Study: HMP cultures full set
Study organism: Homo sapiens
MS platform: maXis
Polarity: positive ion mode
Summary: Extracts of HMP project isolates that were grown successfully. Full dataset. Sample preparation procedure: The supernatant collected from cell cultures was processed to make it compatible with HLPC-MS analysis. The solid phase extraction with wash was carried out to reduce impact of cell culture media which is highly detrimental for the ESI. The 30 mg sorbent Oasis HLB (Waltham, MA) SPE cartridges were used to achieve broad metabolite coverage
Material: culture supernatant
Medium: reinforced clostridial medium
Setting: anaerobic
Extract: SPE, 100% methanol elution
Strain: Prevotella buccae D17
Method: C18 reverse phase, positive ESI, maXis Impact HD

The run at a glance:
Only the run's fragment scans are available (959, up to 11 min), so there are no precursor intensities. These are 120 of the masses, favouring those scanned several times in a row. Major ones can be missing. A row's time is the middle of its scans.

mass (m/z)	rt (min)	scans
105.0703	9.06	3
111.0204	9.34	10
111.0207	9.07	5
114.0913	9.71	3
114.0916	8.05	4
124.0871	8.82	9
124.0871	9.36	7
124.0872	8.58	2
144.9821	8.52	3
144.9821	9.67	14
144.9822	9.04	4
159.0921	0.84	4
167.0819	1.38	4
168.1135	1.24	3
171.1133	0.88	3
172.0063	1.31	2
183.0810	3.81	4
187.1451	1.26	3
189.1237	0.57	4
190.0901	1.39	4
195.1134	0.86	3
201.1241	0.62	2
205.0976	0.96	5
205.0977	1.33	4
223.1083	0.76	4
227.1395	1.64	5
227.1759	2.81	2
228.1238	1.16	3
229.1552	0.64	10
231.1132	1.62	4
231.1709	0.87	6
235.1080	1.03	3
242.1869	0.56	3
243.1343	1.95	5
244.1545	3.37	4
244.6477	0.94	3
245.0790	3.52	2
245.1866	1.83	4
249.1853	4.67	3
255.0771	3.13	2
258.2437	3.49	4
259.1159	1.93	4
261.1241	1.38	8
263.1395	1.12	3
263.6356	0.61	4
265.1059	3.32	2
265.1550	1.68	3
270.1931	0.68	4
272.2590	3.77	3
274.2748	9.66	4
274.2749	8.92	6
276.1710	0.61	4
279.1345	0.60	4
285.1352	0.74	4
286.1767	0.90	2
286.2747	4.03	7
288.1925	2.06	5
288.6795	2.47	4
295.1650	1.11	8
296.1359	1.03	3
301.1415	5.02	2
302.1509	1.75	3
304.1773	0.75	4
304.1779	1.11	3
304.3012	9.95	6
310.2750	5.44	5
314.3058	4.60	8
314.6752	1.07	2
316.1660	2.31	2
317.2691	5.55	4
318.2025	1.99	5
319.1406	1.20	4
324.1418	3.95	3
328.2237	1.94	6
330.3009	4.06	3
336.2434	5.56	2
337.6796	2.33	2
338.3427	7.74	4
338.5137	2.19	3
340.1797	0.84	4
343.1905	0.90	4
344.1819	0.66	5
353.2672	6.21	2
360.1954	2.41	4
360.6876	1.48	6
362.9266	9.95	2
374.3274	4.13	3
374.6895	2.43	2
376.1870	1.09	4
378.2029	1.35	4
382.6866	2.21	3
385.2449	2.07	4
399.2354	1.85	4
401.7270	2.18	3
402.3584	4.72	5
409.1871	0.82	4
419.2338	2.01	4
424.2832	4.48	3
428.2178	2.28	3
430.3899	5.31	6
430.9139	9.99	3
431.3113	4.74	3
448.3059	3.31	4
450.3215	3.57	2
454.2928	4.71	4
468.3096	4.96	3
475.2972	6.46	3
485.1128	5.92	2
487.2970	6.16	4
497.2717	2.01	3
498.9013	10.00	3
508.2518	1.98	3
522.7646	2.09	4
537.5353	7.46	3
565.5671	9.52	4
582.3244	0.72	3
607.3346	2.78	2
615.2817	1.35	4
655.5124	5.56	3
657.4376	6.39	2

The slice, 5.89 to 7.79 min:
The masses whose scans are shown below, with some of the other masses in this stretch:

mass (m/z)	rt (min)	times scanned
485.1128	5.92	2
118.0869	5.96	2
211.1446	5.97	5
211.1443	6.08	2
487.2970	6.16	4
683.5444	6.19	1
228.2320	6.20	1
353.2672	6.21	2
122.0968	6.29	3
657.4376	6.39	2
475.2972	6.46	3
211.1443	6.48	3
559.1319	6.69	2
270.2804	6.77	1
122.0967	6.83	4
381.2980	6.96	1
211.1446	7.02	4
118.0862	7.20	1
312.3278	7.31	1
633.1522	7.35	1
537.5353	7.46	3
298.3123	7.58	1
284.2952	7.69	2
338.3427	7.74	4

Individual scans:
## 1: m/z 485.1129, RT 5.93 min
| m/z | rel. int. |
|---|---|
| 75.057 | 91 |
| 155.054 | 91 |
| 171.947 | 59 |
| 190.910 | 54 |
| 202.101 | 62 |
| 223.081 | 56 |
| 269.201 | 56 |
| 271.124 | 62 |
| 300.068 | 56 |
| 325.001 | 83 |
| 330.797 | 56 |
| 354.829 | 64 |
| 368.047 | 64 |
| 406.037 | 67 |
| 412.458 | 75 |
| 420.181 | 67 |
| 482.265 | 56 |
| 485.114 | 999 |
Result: Ion formula probably C23H21F3N2NaO3S+. Another ion of the same compound would help confirm this.

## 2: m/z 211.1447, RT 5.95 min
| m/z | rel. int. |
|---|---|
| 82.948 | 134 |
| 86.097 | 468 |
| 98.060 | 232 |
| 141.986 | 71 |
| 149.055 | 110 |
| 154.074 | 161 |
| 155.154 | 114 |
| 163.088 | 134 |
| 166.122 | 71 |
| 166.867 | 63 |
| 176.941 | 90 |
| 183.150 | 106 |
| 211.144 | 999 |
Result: Ion C11H19N2O2+, likely [M+H]+ of C11H18N2O2; structure open. Class: Carboxylic acids and derivatives.
Chance of each structure for C11H18N2O2 [M+H]+: Cyclo(proline-leucine), CC(C)CC1NC(=O)C2CCCN2C1=O, p=22%; CCCCC1NC(=O)C2CCCN2C1=O, p=5%; not listed, p=73%
Fragment ions: m/z 86.097 C5H12N+; m/z 98.060 C5H8NO+; m/z 154.074 C7H10N2O2+•; m/z 155.154 C9H19N2+ loss of C2O2; m/z 166.122 C10H16NO+ loss of CH3NO; m/z 183.150 C10H19N2O+ loss of CO; m/z 211.144 C11H19N2O2+ precursor

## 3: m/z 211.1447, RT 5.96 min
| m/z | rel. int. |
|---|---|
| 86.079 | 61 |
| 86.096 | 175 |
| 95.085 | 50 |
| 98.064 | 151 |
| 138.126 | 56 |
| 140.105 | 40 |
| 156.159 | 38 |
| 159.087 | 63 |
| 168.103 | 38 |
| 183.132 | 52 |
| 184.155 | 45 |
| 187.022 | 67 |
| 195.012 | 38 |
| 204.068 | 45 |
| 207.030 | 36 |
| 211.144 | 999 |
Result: Ion formula probably C11H19N2O2+.

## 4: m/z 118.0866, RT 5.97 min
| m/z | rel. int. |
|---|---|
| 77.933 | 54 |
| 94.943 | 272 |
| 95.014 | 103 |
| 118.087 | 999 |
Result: Ion formula probably C5H12NO2+.

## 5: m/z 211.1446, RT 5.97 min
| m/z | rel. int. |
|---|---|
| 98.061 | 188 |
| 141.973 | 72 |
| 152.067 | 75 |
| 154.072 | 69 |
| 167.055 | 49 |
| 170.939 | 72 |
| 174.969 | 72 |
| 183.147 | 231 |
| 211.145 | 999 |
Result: Composition C11H19N2O2+; not identified further. A better scan would help confirm this.

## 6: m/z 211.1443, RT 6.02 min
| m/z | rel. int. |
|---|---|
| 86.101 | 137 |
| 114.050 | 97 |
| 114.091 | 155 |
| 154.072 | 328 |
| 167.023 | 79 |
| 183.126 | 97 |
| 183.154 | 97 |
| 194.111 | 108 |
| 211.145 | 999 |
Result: Ion C11H19N2O2+, likely [M+H]+ of C11H18N2O2; structure open.
Chance of each structure for C11H18N2O2 [M+H]+: Cyclo(proline-leucine), CC(C)CC1NC(=O)C2CCCN2C1=O, p=31%; not listed, p=69%
Fragment ions: m/z 114.091 C6H12NO+ loss of C5H7NO; m/z 154.072 C7H10N2O2+•; m/z 211.145 C11H19N2O2+ precursor

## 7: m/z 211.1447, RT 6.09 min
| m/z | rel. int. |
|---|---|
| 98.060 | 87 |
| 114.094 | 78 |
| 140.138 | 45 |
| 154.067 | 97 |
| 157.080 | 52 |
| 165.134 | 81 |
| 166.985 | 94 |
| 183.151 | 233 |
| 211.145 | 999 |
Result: Ion C11H19N2O2+, likely [M+H]+ of C11H18N2O2; structure open.

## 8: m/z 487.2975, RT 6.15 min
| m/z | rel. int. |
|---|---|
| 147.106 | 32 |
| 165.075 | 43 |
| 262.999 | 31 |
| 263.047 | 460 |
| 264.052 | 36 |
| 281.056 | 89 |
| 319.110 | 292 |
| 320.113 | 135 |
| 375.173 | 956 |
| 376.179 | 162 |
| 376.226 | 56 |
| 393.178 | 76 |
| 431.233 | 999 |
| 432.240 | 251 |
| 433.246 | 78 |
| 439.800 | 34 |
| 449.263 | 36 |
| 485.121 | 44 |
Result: [M+H]+ of C29H43O4P; best candidate, uncertain: CC(C)(C)c1cc2c(c(C(C)(C)C)c1)OP(=O)(O)Oc1c(cc(C(C)(C)C)cc1C(C)(C)C)C2. Class: Organic phosphoric acids and derivatives.
Chance of each structure for C29H43O4P [M+H]+: CC(C)(C)c1cc2c(c(C(C)(C)C)c1)OP(=O)(O)Oc1c(cc(C(C)(C)C)cc1C(C)(C)C)C2, p=55%; COP1(=O)Oc2c(cc(C(C)(C)C)cc2C(C)(C)C)-c2cc(C(C)(C)C)cc(C(C)(C)C)c2O1, p=3%; CC(C)(C)c1cc(C(C)(C)C)c2cc1Cc1cc(c(C(C)(C)C)cc1C(C)(C)C)OP(=O)(O)O2, p=3%; not listed, p=39%
Fragment ions: m/z 319.110 C17H20O4P+; m/z 375.173 C21H28O4P+; m/z 431.233 C25H36O4P+ loss of C4H8; m/z 432.240 C25H37O4P+•

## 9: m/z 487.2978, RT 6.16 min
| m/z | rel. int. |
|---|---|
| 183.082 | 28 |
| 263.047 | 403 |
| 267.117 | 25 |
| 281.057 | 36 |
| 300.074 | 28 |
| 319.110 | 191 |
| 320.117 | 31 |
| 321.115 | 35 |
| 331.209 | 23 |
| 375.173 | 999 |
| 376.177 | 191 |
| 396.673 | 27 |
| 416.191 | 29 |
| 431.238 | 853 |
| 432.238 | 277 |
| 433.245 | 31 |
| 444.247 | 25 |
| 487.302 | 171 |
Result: Ion C29H44O4P+, likely [M+H]+ of C29H43O4P; structure open. A better scan would help confirm this.
Chance of each structure for C29H43O4P [M+H]+: CC(C)(C)c1cc2c(c(C(C)(C)C)c1)OP(=O)(O)Oc1c(cc(C(C)(C)C)cc1C(C)(C)C)C2, p=31%; C=CC(C)(C)c1ccc(OP(=O)(O)Oc2ccc(C(C)(C)C)cc2C(C)(C)C)c(C(C)(C)C)c1, p=3%; not listed, p=66%
Fragment ions: m/z 319.110 C17H20O4P+; m/z 375.173 C21H28O4P+

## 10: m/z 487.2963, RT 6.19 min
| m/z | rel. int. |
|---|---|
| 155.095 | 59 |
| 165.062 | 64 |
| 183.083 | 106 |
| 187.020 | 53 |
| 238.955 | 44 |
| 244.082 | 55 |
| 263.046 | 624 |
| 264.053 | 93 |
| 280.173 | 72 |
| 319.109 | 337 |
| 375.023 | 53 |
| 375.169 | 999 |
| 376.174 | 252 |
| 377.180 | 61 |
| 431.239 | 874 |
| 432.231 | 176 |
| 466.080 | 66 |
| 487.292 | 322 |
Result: Ion C29H44O4P+, likely [M+H]+ of C29H43O4P; structure open. A better scan would help confirm this.
Chance of each structure for C29H43O4P [M+H]+: CC(C)(C)c1cc2c(c(C(C)(C)C)c1)OP(=O)(O)Oc1c(cc(C(C)(C)C)cc1C(C)(C)C)C2, p=31%; C=CC(C)(C)c1ccc(OP(=O)(O)Oc2ccc(C(C)(C)C)cc2C(C)(C)C)c(C(C)(C)C)c1, p=3%; not listed, p=66%
Fragment ions: m/z 263.046 C13H12O4P+; m/z 319.109 C17H20O4P+; m/z 375.169 C21H28O4P+; m/z 487.292 C29H44O4P+ precursor

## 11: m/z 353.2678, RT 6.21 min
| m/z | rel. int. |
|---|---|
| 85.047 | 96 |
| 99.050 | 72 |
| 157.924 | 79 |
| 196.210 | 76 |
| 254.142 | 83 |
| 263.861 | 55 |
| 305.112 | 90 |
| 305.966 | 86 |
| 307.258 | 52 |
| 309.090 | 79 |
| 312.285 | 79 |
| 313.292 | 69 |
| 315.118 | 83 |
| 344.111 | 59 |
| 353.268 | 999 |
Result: Ion formula probably C19H38NaO4+. Another ion of the same compound would help confirm this.

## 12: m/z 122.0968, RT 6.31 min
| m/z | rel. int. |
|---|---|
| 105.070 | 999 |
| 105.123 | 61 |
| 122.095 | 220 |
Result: Composition C8H12N+; not identified further. Class: Benzene and substituted derivatives. A better scan would help confirm this.
Fragment ions: m/z 105.070 C8H9+ loss of NH3; m/z 122.095 C8H12N+ precursor

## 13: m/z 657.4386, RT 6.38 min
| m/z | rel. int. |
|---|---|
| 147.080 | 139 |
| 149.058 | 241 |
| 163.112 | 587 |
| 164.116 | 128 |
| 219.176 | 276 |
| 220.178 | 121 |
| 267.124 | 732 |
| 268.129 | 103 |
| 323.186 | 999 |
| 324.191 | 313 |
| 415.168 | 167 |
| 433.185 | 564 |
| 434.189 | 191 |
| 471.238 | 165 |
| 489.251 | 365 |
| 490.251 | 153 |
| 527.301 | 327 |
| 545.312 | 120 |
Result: [M+H]+ of C39H60O8; best candidate, uncertain: CC(C)(C)c1cc(CCC(=O)OCC(CO)(CO)COC(=O)CCc2cc(C(C)(C)C)c(O)c(C(C)(C)C)c2)cc(C(C)(C)C)c1O. Class: Benzene and substituted derivatives.
Chance of each structure for C39H60O8 [M+H]+: CC(C)(C)c1cc(CCC(=O)OCC(CO)(CO)COC(=O)CCc2cc(C(C)(C)C)c(O)c(C(C)(C)C)c2)cc(C(C)(C)C)c1O, p=61%; CC(C)(C)c1cc(CCC(=O)OCC(C)(COC(=O)CCc2cc(C(C)(C)C)c(O)c(C(C)(C)C)c2)C(O)O)cc(C(C)(C)C)c1O, p=7%; not listed, p=32%
Fragment ions: m/z 147.080 C10H11O+; m/z 149.058 C9H9O2+; m/z 163.112 C11H15O+; m/z 323.186 C18H27O5+; m/z 433.185 C23H29O8+; m/z 471.238 C27H35O7+; m/z 490.251 C27H38O8+•; m/z 527.301 C31H43O7+; m/z 545.312 C31H45O8+

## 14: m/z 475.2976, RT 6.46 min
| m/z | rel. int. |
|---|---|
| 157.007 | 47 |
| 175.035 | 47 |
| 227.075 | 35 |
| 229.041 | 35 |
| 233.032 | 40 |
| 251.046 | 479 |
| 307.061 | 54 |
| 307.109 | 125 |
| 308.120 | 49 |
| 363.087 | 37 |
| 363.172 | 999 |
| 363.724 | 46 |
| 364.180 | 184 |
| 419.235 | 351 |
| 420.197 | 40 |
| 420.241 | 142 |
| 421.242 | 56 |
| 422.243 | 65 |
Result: [M+H]+ of C28H43O4P; best candidate, uncertain: bis(2,4-ditert-butylphenyl) hydrogen phosphate, CC(C)(C)c1ccc(OP(=O)(O)Oc2ccc(C(C)(C)C)cc2C(C)(C)C)c(C(C)(C)C)c1.
Chance of each structure for C28H43O4P [M+H]+: bis(2,4-ditert-butylphenyl) hydrogen phosphate, CC(C)(C)c1ccc(OP(=O)(O)Oc2ccc(C(C)(C)C)cc2C(C)(C)C)c(C(C)(C)C)c1, p=54%; bis(3,5-ditert-butylphenyl) hydrogen phosphate, CC(C)(C)c1cc(OP(=O)(O)Oc2cc(C(C)(C)C)cc(C(C)(C)C)c2)cc(C(C)(C)C)c1, p=4%; not listed, p=42%
Fragment ions: m/z 251.046 C12H12O4P+; m/z 307.109 C16H20O4P+; m/z 363.172 C20H28O4P+; m/z 364.180 C20H29O4P+•; m/z 419.235 C24H36O4P+ loss of C4H8

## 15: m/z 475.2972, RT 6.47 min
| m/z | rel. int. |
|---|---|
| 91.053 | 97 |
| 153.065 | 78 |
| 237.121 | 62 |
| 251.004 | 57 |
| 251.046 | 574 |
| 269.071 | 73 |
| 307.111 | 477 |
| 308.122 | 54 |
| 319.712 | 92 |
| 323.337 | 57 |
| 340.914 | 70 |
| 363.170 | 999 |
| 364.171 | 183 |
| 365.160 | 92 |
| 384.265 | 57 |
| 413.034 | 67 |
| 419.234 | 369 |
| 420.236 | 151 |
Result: Ion C28H44O4P+, likely [M+H]+ of C28H43O4P; structure open.
Fragment ions: m/z 91.053 C7H7+; m/z 251.046 C12H12O4P+; m/z 363.170 C20H28O4P+; m/z 419.234 C24H36O4P+ loss of C4H8

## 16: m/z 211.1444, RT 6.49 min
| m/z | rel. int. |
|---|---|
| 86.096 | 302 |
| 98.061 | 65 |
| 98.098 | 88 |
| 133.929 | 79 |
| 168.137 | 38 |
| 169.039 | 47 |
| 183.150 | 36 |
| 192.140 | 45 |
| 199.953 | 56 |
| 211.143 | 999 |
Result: Ion C11H19N2O2+, likely [M+H]+ of C11H18N2O2; structure open.
Fragment ions: m/z 86.096 C5H12N+; m/z 98.061 C5H8NO+; m/z 168.137 C10H18NO+ loss of HNCO; m/z 183.150 C10H19N2O+ loss of CO; m/z 211.143 C11H19N2O2+ precursor

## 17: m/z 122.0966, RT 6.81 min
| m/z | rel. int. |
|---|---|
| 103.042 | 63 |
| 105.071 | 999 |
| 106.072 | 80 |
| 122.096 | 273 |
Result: Ion formula probably C8H12N+. A better scan would help confirm this.

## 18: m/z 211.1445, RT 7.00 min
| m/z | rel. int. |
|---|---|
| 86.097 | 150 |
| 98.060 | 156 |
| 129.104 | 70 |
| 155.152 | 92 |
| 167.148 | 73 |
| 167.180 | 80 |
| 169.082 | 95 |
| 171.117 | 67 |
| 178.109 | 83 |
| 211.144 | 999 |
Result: Ion C11H19N2O2+, likely [M+H]+ of C11H18N2O2; structure open.

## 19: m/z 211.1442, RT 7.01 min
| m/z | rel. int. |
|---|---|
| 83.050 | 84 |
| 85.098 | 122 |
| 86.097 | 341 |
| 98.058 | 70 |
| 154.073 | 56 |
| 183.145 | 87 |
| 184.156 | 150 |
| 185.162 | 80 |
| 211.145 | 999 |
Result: Ion C11H19N2O2+, likely [M+H]+ of C11H18N2O2; structure open.

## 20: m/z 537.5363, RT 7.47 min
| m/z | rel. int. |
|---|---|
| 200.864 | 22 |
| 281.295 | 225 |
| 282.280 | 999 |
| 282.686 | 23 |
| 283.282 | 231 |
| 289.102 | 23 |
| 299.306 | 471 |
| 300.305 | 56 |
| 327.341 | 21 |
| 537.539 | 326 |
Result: [M+H]+ of C34H68N2O2; a weak lead is N-[2-(hexadecanoylamino)ethyl]hexadecanamide, CCCCCCCCCCCCCCCC(=O)NCCNC(=O)CCCCCCCCCCCCCCC or something close to it.
Fragment ions: m/z 281.295 C18H37N2+; m/z 282.280 C18H36NO+; m/z 299.306 C18H39N2O+; m/z 537.539 C34H69N2O2+ precursor

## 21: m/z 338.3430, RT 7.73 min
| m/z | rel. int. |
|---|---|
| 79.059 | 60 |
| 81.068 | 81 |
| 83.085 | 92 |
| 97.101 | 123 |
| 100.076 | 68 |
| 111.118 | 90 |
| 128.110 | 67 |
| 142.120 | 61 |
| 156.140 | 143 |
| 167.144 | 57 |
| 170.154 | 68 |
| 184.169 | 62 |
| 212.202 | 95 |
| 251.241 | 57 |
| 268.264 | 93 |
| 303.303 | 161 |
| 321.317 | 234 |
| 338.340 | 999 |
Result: Composition C22H44NO+; not identified further.
Fragment ions: m/z 81.068 C6H9+; m/z 83.085 C6H11+; m/z 97.101 C7H13+; m/z 100.076 C5H10NO+; m/z 170.154 C10H20NO+; m/z 184.169 C11H22NO+; m/z 212.202 C13H26NO+; m/z 268.264 C17H34NO+ loss of C5H10; m/z 303.303 C22H39+ loss of H2O + NH3; m/z 338.340 C22H44NO+ precursor

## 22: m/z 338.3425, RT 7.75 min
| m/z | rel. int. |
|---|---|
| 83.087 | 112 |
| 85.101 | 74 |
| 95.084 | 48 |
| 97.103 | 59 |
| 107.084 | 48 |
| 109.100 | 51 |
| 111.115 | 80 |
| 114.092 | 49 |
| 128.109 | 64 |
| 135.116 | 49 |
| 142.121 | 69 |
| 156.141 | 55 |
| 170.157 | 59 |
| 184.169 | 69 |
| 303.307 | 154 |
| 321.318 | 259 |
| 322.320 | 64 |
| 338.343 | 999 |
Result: Ion formula probably C22H44NO+. A better scan would help confirm this.

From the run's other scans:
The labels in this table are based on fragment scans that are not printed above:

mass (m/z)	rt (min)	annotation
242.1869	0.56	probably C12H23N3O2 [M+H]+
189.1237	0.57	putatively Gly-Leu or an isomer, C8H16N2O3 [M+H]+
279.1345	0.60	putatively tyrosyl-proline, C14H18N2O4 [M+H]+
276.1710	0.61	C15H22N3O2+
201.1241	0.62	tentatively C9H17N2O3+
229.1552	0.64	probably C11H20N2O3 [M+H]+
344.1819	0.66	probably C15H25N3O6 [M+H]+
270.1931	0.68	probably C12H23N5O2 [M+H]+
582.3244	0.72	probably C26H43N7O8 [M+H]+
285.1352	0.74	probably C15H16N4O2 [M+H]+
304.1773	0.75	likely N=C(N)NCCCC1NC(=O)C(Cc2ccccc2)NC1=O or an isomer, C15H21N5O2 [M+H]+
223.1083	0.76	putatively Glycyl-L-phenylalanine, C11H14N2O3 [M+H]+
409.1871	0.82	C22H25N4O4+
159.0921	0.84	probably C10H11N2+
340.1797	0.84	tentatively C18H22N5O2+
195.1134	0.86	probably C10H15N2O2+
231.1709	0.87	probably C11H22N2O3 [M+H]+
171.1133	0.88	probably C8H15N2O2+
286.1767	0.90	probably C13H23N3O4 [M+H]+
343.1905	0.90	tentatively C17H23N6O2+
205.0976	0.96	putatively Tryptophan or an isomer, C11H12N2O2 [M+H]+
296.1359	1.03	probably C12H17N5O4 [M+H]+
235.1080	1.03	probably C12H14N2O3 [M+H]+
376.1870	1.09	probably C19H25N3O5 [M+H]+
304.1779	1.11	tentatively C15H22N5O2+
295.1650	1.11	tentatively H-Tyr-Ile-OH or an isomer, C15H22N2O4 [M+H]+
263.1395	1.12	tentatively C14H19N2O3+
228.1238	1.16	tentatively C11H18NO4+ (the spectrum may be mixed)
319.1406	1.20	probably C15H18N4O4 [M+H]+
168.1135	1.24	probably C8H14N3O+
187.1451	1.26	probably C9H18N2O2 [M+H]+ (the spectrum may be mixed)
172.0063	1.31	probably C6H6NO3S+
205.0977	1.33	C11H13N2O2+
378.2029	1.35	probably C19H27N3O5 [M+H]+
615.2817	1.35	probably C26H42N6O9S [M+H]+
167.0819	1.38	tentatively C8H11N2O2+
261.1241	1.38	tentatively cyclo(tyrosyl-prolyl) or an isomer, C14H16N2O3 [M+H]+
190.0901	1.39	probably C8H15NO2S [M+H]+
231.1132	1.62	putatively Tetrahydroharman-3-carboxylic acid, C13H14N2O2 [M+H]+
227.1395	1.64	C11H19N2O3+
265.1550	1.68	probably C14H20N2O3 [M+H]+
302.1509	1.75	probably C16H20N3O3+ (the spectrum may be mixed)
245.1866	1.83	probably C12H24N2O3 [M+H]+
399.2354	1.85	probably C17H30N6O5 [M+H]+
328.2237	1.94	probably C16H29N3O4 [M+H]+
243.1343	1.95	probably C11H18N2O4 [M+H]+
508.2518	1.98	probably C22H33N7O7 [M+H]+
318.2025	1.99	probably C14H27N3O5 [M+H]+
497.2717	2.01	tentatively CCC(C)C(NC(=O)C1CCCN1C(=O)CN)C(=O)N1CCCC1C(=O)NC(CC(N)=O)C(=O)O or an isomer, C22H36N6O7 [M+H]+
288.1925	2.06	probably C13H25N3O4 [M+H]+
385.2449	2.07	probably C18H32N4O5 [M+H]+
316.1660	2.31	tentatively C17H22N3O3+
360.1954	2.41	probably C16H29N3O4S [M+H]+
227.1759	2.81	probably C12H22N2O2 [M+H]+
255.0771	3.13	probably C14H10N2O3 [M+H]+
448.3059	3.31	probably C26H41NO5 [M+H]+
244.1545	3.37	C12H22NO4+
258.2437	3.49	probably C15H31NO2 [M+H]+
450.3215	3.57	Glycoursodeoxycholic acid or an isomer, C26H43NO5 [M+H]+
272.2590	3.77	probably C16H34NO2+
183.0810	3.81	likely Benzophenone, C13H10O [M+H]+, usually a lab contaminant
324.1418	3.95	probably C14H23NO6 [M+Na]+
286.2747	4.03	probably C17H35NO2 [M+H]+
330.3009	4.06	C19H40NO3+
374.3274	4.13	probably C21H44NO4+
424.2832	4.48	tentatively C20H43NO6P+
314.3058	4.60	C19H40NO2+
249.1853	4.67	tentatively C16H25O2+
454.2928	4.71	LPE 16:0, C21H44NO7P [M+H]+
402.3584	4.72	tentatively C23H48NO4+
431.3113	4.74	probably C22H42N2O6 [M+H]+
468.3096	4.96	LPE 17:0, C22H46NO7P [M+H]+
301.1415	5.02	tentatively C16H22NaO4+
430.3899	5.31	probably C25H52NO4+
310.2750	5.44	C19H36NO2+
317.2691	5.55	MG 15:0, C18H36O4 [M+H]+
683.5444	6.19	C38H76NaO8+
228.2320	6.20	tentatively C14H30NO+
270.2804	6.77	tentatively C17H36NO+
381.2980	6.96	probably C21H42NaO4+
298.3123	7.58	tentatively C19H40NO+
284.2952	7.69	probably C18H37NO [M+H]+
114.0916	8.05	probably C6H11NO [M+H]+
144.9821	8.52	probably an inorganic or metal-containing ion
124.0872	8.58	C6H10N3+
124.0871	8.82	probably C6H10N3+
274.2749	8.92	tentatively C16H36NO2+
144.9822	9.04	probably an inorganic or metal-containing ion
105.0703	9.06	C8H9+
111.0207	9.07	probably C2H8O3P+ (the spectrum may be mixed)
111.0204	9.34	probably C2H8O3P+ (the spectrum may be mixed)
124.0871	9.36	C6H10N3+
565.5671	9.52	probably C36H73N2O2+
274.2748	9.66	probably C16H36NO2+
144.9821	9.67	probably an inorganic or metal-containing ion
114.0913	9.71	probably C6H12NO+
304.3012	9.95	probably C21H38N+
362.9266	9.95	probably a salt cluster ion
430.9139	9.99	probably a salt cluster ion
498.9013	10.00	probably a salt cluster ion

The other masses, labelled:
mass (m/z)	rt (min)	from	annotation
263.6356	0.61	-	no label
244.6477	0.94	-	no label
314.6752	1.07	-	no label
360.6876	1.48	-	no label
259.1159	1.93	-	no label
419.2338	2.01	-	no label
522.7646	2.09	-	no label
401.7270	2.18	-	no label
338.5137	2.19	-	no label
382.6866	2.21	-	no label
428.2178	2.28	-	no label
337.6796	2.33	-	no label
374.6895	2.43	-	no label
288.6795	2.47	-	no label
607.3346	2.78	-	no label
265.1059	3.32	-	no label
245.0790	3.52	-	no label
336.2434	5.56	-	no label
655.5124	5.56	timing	probably [2M+Na]+ of the molecule that gives 317.2691 (MG 15:0)
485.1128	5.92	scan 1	tentatively C23H21F3N2NaO3S+
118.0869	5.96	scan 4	tentatively C5H12NO2+
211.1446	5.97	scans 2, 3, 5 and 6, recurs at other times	probably C11H18N2O2 [M+H]+ (perhaps background, or a peak's tail)
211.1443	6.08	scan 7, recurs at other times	probably C11H18N2O2 [M+H]+ (perhaps background, or a peak's tail)
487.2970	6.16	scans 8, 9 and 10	tentatively CC(C)(C)c1cc2c(c(C(C)(C)C)c1)OP(=O)(O)Oc1c(cc(C(C)(C)C)cc1C(C)(C)C)C2, C29H43O4P [M+H]+, usually a lab contaminant
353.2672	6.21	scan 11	tentatively C19H38NaO4+
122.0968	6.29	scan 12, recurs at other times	probably C8H12N+ (perhaps background, or a peak's tail)
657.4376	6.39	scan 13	tentatively CC(C)(C)c1cc(CCC(=O)OCC(CO)(CO)COC(=O)CCc2cc(C(C)(C)C)c(O)c(C(C)(C)C)c2)cc(C(C)(C)C)c1O, C39H60O8 [M+H]+, usually a lab contaminant
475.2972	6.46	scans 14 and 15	tentatively bis(2,4-ditert-butylphenyl) hydrogen phosphate, C28H43O4P [M+H]+, usually a lab contaminant
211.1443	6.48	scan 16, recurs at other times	probably C11H18N2O2 [M+H]+ (perhaps background, or a peak's tail)
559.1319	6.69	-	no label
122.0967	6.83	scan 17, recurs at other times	tentatively C8H12N+ (perhaps background, or a peak's tail)
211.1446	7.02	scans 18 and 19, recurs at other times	probably C11H18N2O2 [M+H]+ (perhaps background, or a peak's tail)
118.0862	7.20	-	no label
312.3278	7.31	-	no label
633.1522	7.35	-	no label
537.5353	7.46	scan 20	tentatively N-[2-(hexadecanoylamino)ethyl]hexadecanamide or an isomer, C34H68N2O2 [M+H]+, usually a lab contaminant
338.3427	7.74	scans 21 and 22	C22H44NO+

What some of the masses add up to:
- At 5.55 min, 2 masses probably come from one molecule, MG 15:0 (C18H36O4): 317.2691 [M+H]+ and 655.5124 [2M+Na]+.